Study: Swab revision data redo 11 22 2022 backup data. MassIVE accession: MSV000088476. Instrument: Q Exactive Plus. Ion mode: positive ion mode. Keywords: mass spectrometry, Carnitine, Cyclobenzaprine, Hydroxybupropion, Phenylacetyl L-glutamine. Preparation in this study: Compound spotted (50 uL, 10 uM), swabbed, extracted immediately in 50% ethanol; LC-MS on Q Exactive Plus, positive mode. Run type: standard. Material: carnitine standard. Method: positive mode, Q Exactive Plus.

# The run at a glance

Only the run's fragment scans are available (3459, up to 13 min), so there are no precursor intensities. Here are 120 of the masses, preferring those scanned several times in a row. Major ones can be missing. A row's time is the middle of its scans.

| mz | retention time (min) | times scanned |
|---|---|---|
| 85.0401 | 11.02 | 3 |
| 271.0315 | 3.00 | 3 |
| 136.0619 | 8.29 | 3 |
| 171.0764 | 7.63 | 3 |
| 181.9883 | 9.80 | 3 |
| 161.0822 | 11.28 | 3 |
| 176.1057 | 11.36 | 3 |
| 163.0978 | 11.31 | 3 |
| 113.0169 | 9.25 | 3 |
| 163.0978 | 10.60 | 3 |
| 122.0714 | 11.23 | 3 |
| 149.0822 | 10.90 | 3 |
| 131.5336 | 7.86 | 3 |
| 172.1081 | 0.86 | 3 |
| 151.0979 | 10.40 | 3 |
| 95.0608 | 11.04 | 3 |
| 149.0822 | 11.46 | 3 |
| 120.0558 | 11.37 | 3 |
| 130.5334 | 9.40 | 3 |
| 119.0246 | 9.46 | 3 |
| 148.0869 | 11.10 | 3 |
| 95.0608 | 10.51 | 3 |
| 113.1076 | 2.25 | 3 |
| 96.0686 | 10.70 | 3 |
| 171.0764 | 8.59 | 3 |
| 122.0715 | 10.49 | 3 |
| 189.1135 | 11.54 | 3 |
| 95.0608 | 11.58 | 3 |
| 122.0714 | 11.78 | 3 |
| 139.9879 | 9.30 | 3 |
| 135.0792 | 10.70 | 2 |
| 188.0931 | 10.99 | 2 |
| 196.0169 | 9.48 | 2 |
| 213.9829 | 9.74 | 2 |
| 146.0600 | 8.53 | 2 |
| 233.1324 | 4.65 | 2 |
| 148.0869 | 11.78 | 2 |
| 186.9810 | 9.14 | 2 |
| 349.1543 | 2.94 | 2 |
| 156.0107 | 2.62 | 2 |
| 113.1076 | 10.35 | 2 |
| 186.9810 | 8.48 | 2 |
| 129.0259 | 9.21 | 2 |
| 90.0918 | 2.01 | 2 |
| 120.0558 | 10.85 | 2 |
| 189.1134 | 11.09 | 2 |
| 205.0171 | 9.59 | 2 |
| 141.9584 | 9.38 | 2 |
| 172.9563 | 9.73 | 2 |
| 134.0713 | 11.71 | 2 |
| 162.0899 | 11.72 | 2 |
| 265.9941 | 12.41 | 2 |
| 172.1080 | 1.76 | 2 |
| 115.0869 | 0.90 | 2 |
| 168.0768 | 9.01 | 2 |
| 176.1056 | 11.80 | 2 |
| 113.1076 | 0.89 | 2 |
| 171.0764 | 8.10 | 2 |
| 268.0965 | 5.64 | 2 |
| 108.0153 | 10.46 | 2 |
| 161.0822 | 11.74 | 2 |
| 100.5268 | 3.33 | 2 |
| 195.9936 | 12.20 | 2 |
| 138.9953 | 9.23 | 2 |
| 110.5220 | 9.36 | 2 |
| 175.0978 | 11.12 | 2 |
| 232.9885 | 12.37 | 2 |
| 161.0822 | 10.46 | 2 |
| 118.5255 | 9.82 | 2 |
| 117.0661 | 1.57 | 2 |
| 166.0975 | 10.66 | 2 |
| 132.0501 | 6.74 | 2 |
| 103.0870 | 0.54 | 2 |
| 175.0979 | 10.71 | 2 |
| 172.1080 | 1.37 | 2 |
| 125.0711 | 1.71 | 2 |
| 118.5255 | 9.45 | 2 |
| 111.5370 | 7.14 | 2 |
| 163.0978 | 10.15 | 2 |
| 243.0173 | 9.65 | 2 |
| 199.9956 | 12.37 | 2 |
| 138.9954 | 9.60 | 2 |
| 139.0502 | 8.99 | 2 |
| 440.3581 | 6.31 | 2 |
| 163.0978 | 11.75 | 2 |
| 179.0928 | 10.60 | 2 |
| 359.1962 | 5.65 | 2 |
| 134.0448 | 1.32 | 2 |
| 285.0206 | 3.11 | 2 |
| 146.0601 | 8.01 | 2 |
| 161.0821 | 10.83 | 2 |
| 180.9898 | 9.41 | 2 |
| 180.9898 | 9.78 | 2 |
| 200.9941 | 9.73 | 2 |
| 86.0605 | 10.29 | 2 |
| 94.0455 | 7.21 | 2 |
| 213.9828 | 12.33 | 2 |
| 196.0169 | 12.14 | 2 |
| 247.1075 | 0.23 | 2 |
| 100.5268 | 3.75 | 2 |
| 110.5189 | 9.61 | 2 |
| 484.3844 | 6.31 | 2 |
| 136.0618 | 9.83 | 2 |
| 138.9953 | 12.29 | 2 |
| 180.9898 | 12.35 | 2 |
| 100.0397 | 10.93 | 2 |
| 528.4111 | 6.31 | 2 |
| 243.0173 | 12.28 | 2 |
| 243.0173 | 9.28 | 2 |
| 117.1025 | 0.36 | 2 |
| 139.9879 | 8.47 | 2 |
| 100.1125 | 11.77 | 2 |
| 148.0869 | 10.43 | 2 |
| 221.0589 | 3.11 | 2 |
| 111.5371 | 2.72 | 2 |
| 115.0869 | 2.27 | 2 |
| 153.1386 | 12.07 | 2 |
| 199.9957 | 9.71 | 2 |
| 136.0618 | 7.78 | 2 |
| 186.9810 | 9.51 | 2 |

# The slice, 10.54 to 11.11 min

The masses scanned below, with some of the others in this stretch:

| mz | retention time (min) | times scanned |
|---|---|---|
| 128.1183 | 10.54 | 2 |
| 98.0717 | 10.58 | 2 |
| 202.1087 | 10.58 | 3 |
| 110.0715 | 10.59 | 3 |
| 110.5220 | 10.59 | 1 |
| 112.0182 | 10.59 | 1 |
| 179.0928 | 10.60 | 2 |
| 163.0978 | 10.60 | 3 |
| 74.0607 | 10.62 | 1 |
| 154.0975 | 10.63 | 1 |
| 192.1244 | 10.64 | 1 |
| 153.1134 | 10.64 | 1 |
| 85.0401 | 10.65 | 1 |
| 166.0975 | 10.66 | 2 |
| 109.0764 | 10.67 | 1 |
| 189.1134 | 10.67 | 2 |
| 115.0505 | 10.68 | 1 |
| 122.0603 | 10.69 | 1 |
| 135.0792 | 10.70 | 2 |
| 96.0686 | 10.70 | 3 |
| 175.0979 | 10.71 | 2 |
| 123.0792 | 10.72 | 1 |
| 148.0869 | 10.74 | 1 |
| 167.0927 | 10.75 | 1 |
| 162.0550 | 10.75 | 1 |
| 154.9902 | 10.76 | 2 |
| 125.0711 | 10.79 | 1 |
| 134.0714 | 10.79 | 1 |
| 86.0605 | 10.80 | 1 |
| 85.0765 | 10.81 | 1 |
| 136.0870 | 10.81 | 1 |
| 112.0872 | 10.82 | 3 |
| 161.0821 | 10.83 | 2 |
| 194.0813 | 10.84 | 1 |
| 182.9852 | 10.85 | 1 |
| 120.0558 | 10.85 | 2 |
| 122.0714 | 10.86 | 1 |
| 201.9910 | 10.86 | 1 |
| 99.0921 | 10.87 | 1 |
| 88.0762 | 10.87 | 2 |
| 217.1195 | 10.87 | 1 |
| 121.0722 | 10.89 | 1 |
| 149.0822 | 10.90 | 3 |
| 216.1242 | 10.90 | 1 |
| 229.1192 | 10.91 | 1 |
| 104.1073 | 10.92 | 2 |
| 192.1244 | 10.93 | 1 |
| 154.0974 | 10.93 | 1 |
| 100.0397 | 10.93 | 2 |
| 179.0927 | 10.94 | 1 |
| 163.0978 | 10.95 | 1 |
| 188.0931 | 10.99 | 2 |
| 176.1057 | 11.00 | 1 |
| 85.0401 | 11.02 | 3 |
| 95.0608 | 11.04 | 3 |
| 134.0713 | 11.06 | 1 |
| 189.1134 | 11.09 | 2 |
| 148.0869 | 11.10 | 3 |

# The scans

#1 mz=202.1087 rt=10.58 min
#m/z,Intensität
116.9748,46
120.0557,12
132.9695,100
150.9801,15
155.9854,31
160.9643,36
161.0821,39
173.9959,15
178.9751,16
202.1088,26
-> Composition C10H12N5+; not identified further. Another ion of the same compound would help confirm this. Some main peaks are unassigned, so the spectrum may be mixed.

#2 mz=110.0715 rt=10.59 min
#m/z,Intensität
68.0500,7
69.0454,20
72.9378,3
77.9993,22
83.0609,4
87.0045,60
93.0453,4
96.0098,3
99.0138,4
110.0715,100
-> Best ion formula, uncertain: C5H8N3+.

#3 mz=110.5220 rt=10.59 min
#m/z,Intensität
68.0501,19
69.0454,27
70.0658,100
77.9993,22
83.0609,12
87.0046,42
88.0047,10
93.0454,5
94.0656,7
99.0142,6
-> Not annotated.

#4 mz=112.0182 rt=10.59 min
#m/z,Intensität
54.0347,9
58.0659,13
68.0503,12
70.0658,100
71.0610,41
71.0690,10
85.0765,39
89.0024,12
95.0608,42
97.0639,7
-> No confident match or formula.

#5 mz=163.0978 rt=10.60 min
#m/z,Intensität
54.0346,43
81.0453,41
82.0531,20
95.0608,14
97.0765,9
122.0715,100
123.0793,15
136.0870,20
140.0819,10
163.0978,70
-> Composition C8H11N4+; not identified further. Estimated probability 1.00.
Peak assignments: 54.0346 C3H4N+ | 81.0453 C4H5N2+ (C4H6N2 lost) | 95.0608 C5H7N2+ (C3H4N2 lost) | 97.0765 C5H9N2+ (C3H2N2 lost) | 122.0715 C6H8N3+ (C2H3N lost) | 123.0793 C6H9N3+• | 136.0870 C7H10N3+ (HCN lost) | 163.0978 C8H11N4+ precursor

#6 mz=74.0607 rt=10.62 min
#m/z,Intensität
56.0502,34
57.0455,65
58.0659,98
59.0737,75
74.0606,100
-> C3H8NO+; most likely C3H7NO as [M+H]+. No structure assigned.

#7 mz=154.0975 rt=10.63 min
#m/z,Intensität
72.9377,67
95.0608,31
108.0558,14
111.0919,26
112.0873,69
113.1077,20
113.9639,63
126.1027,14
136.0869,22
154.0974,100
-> C7H12N3O+; most likely C7H11N3O as [M+H]+. No structure assigned. Estimated probability 0.83.
Peak assignments: 95.0608 C5H7N2+ (C2H5NO lost) | 108.0558 C5H6N3+ (C2H6O lost) | 111.0919 C6H11N2+ (HNCO lost) | 112.0873 C5H10N3+ (C2H2O lost) | 126.1027 C6H12N3+ (CO lost) | 136.0869 C7H10N3+ (H2O lost) | 154.0974 C7H12N3O+ precursor

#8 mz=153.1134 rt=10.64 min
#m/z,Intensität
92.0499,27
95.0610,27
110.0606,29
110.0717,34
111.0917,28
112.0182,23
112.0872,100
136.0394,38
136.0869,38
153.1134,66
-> Composition C7H13N4+; not identified further. Estimated probability 1.00.
Peak assignments: 92.0499 C6H6N+ (CH7N3 lost) | 95.0610 C5H7N2+ (C2H6N2 lost) | 110.0717 C5H8N3+ (C2H5N lost) | 111.0917 C6H11N2+ (CH2N2 lost) | 112.0872 C5H10N3+ (C2H3N lost) | 136.0869 C7H10N3+ (NH3 lost) | 153.1134 C7H13N4+ precursor

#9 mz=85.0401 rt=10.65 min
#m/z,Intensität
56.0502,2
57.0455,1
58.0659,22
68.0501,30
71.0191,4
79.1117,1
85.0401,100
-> C3H5N2O+; most likely C3H4N2O as [M+H]+. No structure assigned.

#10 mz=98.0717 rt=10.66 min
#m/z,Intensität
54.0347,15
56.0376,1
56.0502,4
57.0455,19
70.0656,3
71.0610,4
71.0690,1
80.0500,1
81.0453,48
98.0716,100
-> Composition C4H8N3+; not identified further. Estimated probability 1.00.
Peak assignments: 54.0347 C3H4N+ (CH4N2 lost) | 56.0502 C3H6N+ (CH2N2 lost) | 57.0455 C2H5N2+ (C2H3N lost) | 71.0610 C3H7N2+ (HCN lost) | 81.0453 C4H5N2+ (NH3 lost) | 98.0716 C4H8N3+ precursor

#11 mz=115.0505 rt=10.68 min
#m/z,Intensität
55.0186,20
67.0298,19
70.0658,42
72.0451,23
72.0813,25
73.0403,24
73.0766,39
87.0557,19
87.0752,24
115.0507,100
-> C4H7N2O2+; most likely C4H6N2O2 as [M+H]+. No structure assigned.

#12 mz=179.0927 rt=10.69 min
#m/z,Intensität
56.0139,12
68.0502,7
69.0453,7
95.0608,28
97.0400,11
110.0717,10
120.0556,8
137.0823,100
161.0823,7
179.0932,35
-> Composition C8H11N4O+; not identified further. Estimated probability 1.00. Class: Azoles.
Peak assignments: 56.0139 C2H2NO+ | 68.0502 C4H6N+ | 69.0453 C3H5N2+ | 95.0608 C5H7N2+ (C3H4N2O lost) | 97.0400 C4H5N2O+ (C4H6N2 lost) | 110.0717 C5H8N3+ (C3H3NO lost) | 120.0556 C6H6N3+ (C2H5NO lost) | 137.0823 C6H9N4+ (C2H2O lost) | 161.0823 C8H9N4+ (H2O lost) | 179.0932 C8H11N4O+ precursor

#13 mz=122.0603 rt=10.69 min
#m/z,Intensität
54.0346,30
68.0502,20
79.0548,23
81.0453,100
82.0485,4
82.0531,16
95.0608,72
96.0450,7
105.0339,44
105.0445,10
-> C7H8NO+; most likely C7H7NO as [M+H]+. No structure assigned.

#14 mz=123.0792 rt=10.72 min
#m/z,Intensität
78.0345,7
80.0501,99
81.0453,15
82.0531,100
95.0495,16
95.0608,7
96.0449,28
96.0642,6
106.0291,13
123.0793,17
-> Low-mass fragments fit 95.0608 C5H7N2+, 95.0495 C6H7O+, 81.0453 C4H5N2+, 80.0501 C5H6N+, 78.0345 C5H4N+.

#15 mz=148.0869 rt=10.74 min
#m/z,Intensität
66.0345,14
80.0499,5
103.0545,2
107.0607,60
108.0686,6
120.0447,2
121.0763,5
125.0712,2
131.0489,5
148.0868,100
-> Composition C8H10N3+; not identified further. Estimated probability 1.00.
Peak assignments: 66.0345 C4H4N+ (C4H6N2 lost) | 80.0499 C5H6N+ (C3H4N2 lost) | 107.0607 C6H7N2+ (C2H3N lost) | 121.0763 C7H9N2+ (HCN lost) | 148.0868 C8H10N3+ precursor

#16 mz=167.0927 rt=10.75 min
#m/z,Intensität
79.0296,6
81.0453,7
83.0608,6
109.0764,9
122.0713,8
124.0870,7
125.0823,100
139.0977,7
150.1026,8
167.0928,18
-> C7H11N4O+; most likely C7H10N4O as [M+H]+. No structure assigned. Estimated probability 0.87. Class: Organonitrogen compounds.
Peak assignments: 79.0296 C4H3N2+ (C3H8N2O lost) | 81.0453 C4H5N2+ (C3H6N2O lost) | 83.0608 C4H7N2+ (C3H4N2O lost) | 109.0764 C6H9N2+ (CH2N2O lost) | 122.0713 C6H8N3+ (CH3NO lost) | 124.0870 C6H10N3+ (HNCO lost) | 125.0823 C5H9N4+ (C2H2O lost) | 139.0977 C6H11N4+ (CO lost) | 167.0928 C7H11N4O+ precursor
Structure candidates for C7H10N4O [M+H]+, most likely first: 9% CC(=O)Nc1nc(C)nc(C)n1 (in silico) | 5% CC(=O)Nc1nnc(C)c(C)n1 (in silico) | 4% N-(4-amino-2-methylpyrimidin-5-yl)acetamide, CC(=O)Nc1cnc(C)nc1N | 82% something else

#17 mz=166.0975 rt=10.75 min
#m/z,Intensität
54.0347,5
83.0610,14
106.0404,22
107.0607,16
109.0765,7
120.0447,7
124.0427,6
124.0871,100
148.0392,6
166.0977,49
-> C8H12N3O+; most likely C8H11N3O as [M+H]+. No structure assigned. Estimated probability 0.91.
Peak assignments: 54.0347 C3H4N+ | 83.0610 C4H7N2+ (C4H5NO lost) | 106.0404 C5H4N3+ (C3H8O lost) | 107.0607 C6H7N2+ (C2H5NO lost) | 109.0765 C6H9N2+ (C2H3NO lost) | 120.0447 C7H6NO+ (CH6N2 lost) | 124.0871 C6H10N3+ (C2H2O lost) | 166.0977 C8H12N3O+ precursor

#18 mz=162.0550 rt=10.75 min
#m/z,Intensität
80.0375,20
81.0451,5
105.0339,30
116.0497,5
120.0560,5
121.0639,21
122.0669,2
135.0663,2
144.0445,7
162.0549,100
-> Composition C9H8NO2+; not identified further.

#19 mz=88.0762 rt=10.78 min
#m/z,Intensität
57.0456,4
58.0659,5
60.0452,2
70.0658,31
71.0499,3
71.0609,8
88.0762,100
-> C4H10NO+; most likely C4H9NO as [M+H]+. No structure assigned. Estimated probability 0.89.
Peak assignments: 58.0659 C3H8N+ (CH2O lost) | 60.0452 C2H6NO+ (C2H4 lost) | 70.0658 C4H8N+ (H2O lost) | 71.0499 C4H7O+ (NH3 lost) | 88.0762 C4H10NO+ precursor
Structure candidates for C4H9NO [M+H]+, most likely first: 6% 3-iminobutan-2-ol, CC(=N)C(C)O | 6% 4-iminobutan-2-ol, CC(O)CC=N | 5% 4-iminobutan-1-ol, N=CCCCO | 83% something else

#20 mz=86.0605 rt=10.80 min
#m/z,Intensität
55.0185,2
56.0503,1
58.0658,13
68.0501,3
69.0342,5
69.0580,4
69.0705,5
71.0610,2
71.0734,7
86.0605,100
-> C4H8NO+; most likely C4H7NO as [M+H]+. No structure assigned. Estimated probability 0.94.
Peak assignments: 55.0185 C3H3O+ (CH5N lost) | 56.0503 C3H6N+ (CH2O lost) | 58.0658 C3H8N+ (CO lost) | 68.0501 C4H6N+ (H2O lost) | 69.0342 C4H5O+ (NH3 lost) | 86.0605 C4H8NO+ precursor

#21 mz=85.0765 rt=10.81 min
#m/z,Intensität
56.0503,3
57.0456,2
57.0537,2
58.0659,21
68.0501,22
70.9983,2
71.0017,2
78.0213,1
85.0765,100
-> C4H9N2+; most likely C4H8N2 as [M+H]+. No structure assigned. Estimated probability 0.84.
Peak assignments: 56.0503 C3H6N+ (CH3N lost) | 57.0456 C2H5N2+ (C2H4 lost) | 58.0659 C3H8N+ (HCN lost) | 68.0501 C4H6N+ (NH3 lost) | 85.0765 C4H9N2+ precursor

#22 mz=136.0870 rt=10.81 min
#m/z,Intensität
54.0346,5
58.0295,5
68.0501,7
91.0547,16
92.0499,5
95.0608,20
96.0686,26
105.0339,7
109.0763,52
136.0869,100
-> Composition C7H10N3+; not identified further. Estimated probability 1.00.
Peak assignments: 54.0346 C3H4N+ (C4H6N2 lost) | 68.0501 C4H6N+ (C3H4N2 lost) | 92.0499 C6H6N+ (CH4N2 lost) | 95.0608 C5H7N2+ (C2H3N lost) | 109.0763 C6H9N2+ (HCN lost) | 136.0869 C7H10N3+ precursor

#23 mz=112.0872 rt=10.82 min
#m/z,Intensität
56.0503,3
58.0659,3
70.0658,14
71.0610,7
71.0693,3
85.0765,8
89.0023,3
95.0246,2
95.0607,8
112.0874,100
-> Composition C5H10N3+; not identified further. Estimated probability 1.00.
Peak assignments: 56.0503 C3H6N+ (C2H4N2 lost) | 58.0659 C3H8N+ (C2H2N2 lost) | 70.0658 C4H8N+ (CH2N2 lost) | 71.0610 C3H7N2+ (C2H3N lost) | 85.0765 C4H9N2+ (HCN lost) | 95.0607 C5H7N2+ (NH3 lost) | 112.0874 C5H10N3+ precursor

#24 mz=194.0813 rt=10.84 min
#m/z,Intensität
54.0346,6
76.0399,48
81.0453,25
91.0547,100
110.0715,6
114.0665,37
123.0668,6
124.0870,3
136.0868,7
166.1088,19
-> Likely Phenylacetylglycine, O=C(O)CNC(=O)Cc1ccccc1 (C10H11NO3, [M+H]+). Estimated probability 0.75. Class: Carboxylic acids and derivatives.
Peak assignments: 54.0346 C3H4N+ | 76.0399 C2H6NO2+ | 91.0547 C7H7+ benzyl/tropylium
Structure candidates for C10H11NO3 [M+H]+, most likely first: 75% Phenylacetylglycine, O=C(O)CNC(=O)Cc1ccccc1 | 25% something else

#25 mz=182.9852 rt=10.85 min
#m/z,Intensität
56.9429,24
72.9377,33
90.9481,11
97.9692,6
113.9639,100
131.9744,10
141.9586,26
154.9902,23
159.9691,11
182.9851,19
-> Reads as inorganic or metal-containing ion. Estimated probability 0.80.

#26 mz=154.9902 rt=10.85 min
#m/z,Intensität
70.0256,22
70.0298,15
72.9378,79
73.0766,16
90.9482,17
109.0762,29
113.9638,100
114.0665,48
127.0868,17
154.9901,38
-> Unknown.

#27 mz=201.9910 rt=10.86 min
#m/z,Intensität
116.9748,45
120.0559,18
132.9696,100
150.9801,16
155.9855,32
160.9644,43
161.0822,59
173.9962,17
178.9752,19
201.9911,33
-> Reads as iron adduct ion (FeC4H8N3O3+). Estimated probability 0.96.

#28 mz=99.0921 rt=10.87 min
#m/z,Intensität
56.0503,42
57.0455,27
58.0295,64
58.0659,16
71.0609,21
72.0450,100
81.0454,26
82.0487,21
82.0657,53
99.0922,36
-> Composition C5H11N2+; not identified further.

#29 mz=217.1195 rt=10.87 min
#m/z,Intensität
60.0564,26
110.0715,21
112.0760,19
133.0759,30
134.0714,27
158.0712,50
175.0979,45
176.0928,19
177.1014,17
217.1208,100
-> Best ion formula, uncertain: C10H13N6+. Estimated probability 0.78.
Peak assignments: 110.0715 C5H8N3+ | 133.0759 C8H9N2+ (C2H4N4 lost) | 134.0714 C7H8N3+ (C3H5N3 lost) | 158.0712 C9H8N3+ (CH5N3 lost) | 175.0979 C9H11N4+ (CH2N2 lost) | 176.0928 C8H10N5+ (C2H3N lost) | 177.1014 C8H11N5+• | 217.1208 C10H13N6+ precursor

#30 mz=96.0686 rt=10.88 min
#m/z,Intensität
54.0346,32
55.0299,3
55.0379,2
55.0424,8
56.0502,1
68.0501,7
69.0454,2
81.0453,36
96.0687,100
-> Low-mass fragments fit 81.0453 C4H5N2+, 68.0501 C4H6N+, 55.0299 C2H3N2+, 54.0346 C3H4N+.

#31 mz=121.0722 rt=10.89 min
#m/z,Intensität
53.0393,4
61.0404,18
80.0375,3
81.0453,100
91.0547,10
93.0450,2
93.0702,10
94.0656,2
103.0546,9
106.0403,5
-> No confident match or formula.

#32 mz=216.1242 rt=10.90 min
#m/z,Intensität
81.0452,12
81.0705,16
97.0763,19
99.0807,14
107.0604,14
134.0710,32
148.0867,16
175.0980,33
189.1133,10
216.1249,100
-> Composition C11H14N5+; not identified further. Estimated probability 1.00.
Peak assignments: 81.0452 C4H5N2+ | 81.0705 C6H9+ | 97.0763 C5H9N2+ | 107.0604 C6H7N2+ | 134.0710 C7H8N3+ (C4H6N2 lost) | 148.0867 C8H10N3+ (C3H4N2 lost) | 175.0980 C9H11N4+ (C2H3N lost) | 189.1133 C10H13N4+ (HCN lost) | 216.1249 C11H14N5+ precursor

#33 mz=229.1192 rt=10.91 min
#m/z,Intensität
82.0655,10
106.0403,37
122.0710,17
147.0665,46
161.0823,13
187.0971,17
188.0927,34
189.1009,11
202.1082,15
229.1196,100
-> Composition C11H13N6+; not identified further. Another ion of the same compound would help confirm this. Estimated probability 0.92.
Peak assignments: 82.0655 C5H8N+ | 106.0403 C5H4N3+ | 122.0710 C6H8N3+ | 147.0665 C7H7N4+ (C4H6N2 lost) | 161.0823 C8H9N4+ (C3H4N2 lost) | 187.0971 C10H11N4+ (CH2N2 lost) | 188.0927 C9H10N5+ (C2H3N lost) | 189.1009 C9H11N5+• | 202.1082 C10H12N5+ (HCN lost) | 229.1196 C11H13N6+ precursor

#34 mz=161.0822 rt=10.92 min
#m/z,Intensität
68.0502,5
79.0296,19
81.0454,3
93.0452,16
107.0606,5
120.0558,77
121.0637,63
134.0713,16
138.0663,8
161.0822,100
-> Composition C8H9N4+; not identified further. Estimated probability 1.00.
Peak assignments: 68.0502 C4H6N+ (C4H3N3 lost) | 79.0296 C4H3N2+ (C4H6N2 lost) | 81.0454 C4H5N2+ (C4H4N2 lost) | 93.0452 C5H5N2+ (C3H4N2 lost) | 107.0606 C6H7N2+ (C2H2N2 lost) | 120.0558 C6H6N3+ (C2H3N lost) | 121.0637 C6H7N3+• | 134.0713 C7H8N3+ (HCN lost) | 161.0822 C8H9N4+ precursor

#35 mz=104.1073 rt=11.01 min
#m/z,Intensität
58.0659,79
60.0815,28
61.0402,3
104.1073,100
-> Composition C5H14NO+; not identified further. Estimated probability 1.00. Class: Organonitrogen compounds.
Peak assignments: 58.0659 C3H8N+ (C2H6O lost) | 60.0815 C3H10N+ (C2H4O lost) | 104.1073 C5H14NO+ precursor

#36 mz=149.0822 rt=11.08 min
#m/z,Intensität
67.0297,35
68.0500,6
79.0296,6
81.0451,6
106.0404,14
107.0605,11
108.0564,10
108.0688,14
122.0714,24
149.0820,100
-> Composition C7H9N4+; not identified further. Estimated probability 1.00.
Peak assignments: 67.0297 C3H3N2+ (C4H6N2 lost) | 68.0500 C4H6N+ (C3H3N3 lost) | 79.0296 C4H3N2+ (C3H6N2 lost) | 81.0451 C4H5N2+ (C3H4N2 lost) | 106.0404 C5H4N3+ (C2H5N lost) | 107.0605 C6H7N2+ (CH2N2 lost) | 108.0564 C5H6N3+ (C2H3N lost) | 108.0688 C6H8N2+• | 122.0714 C6H8N3+ (HCN lost) | 149.0820 C7H9N4+ precursor

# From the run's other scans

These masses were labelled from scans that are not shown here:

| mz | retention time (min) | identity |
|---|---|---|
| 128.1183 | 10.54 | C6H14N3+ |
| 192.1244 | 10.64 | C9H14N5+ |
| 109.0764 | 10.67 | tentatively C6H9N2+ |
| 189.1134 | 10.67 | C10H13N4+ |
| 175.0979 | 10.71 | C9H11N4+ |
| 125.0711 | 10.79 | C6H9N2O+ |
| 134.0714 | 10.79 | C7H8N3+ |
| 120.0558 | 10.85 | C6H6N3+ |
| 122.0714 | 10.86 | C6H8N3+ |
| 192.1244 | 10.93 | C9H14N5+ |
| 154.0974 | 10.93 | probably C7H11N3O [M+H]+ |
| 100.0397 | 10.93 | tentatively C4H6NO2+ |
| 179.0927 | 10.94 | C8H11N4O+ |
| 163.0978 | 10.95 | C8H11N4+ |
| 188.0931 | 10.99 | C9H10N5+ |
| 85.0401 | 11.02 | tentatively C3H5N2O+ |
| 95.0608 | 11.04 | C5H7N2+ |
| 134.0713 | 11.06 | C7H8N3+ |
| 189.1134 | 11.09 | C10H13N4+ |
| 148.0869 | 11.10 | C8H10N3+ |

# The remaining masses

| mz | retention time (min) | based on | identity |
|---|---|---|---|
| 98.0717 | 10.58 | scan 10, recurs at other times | C4H8N3+ (perhaps background, or a peak's tail) |
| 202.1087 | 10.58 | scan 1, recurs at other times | probably C10H12N5+ (the spectrum may be mixed) (perhaps background, or a peak's tail) |
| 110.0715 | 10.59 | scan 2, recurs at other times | tentatively C5H8N3+ (perhaps background, or a peak's tail) |
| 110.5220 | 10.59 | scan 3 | unlabelled |
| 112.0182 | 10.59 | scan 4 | unlabelled |
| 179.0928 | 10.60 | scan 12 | C8H11N4O+ |
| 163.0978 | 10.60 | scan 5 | C8H11N4+ |
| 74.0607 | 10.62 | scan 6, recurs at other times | probably C3H7NO [M+H]+ (perhaps background, or a peak's tail) |
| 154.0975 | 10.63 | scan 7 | probably C7H11N3O [M+H]+ |
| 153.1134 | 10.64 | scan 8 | C7H13N4+ |
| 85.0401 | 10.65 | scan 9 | probably C3H4N2O [M+H]+ |
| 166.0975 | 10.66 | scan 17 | probably C8H11N3O [M+H]+ |
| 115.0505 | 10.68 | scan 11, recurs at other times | probably C4H6N2O2 [M+H]+ (perhaps background, or a peak's tail) |
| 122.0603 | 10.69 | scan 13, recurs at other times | probably C7H7NO [M+H]+ (perhaps background, or a peak's tail) |
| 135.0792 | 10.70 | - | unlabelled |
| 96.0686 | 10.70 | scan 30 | unlabelled |
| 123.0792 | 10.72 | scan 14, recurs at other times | unlabelled (perhaps background, or a peak's tail) |
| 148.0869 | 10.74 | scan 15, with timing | probably [M+H-H2O]+ of the molecule that gives 166.0975 (C8H11N3O) |
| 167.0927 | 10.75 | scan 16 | probably C7H10N4O [M+H]+ |
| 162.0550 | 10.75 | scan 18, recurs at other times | probably C9H8NO2+ (perhaps background, or a peak's tail) |
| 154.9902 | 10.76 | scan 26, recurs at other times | unlabelled (perhaps background, or a peak's tail) |
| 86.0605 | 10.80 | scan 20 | probably C4H7NO [M+H]+ |
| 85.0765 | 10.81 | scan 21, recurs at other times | probably C4H8N2 [M+H]+ (perhaps background, or a peak's tail) |
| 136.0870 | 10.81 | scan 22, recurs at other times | C7H10N3+ (perhaps background, or a peak's tail) |
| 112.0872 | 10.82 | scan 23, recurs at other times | C5H10N3+ (perhaps background, or a peak's tail) |
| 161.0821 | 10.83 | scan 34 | C8H9N4+ |
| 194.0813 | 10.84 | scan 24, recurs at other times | likely Phenylacetylglycine, C10H11NO3 [M+H]+ (perhaps background, or a peak's tail) |
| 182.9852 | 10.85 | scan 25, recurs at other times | probably an inorganic or metal-containing ion (perhaps background, or a peak's tail) |
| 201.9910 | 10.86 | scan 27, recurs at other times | probably an iron adduct ion (perhaps background, or a peak's tail) |
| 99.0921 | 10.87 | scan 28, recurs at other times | probably C5H11N2+ (perhaps background, or a peak's tail) |
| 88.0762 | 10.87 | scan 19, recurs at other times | probably C4H9NO [M+H]+ (perhaps background, or a peak's tail) |
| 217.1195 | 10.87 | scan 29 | tentatively C10H13N6+ |
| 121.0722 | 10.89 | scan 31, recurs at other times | unlabelled (perhaps background, or a peak's tail) |
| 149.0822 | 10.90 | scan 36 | C7H9N4+ |
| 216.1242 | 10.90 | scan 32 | C11H14N5+ |
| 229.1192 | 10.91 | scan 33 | probably C11H13N6+ |
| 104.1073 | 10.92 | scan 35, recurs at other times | C5H14NO+ (perhaps background, or a peak's tail) |
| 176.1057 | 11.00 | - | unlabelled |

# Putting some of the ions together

- At 10.66 min, 2 masses probably come from one molecule, C8H11N3O: 166.0975 [M+H]+ and 148.0869 [M+H-H2O]+.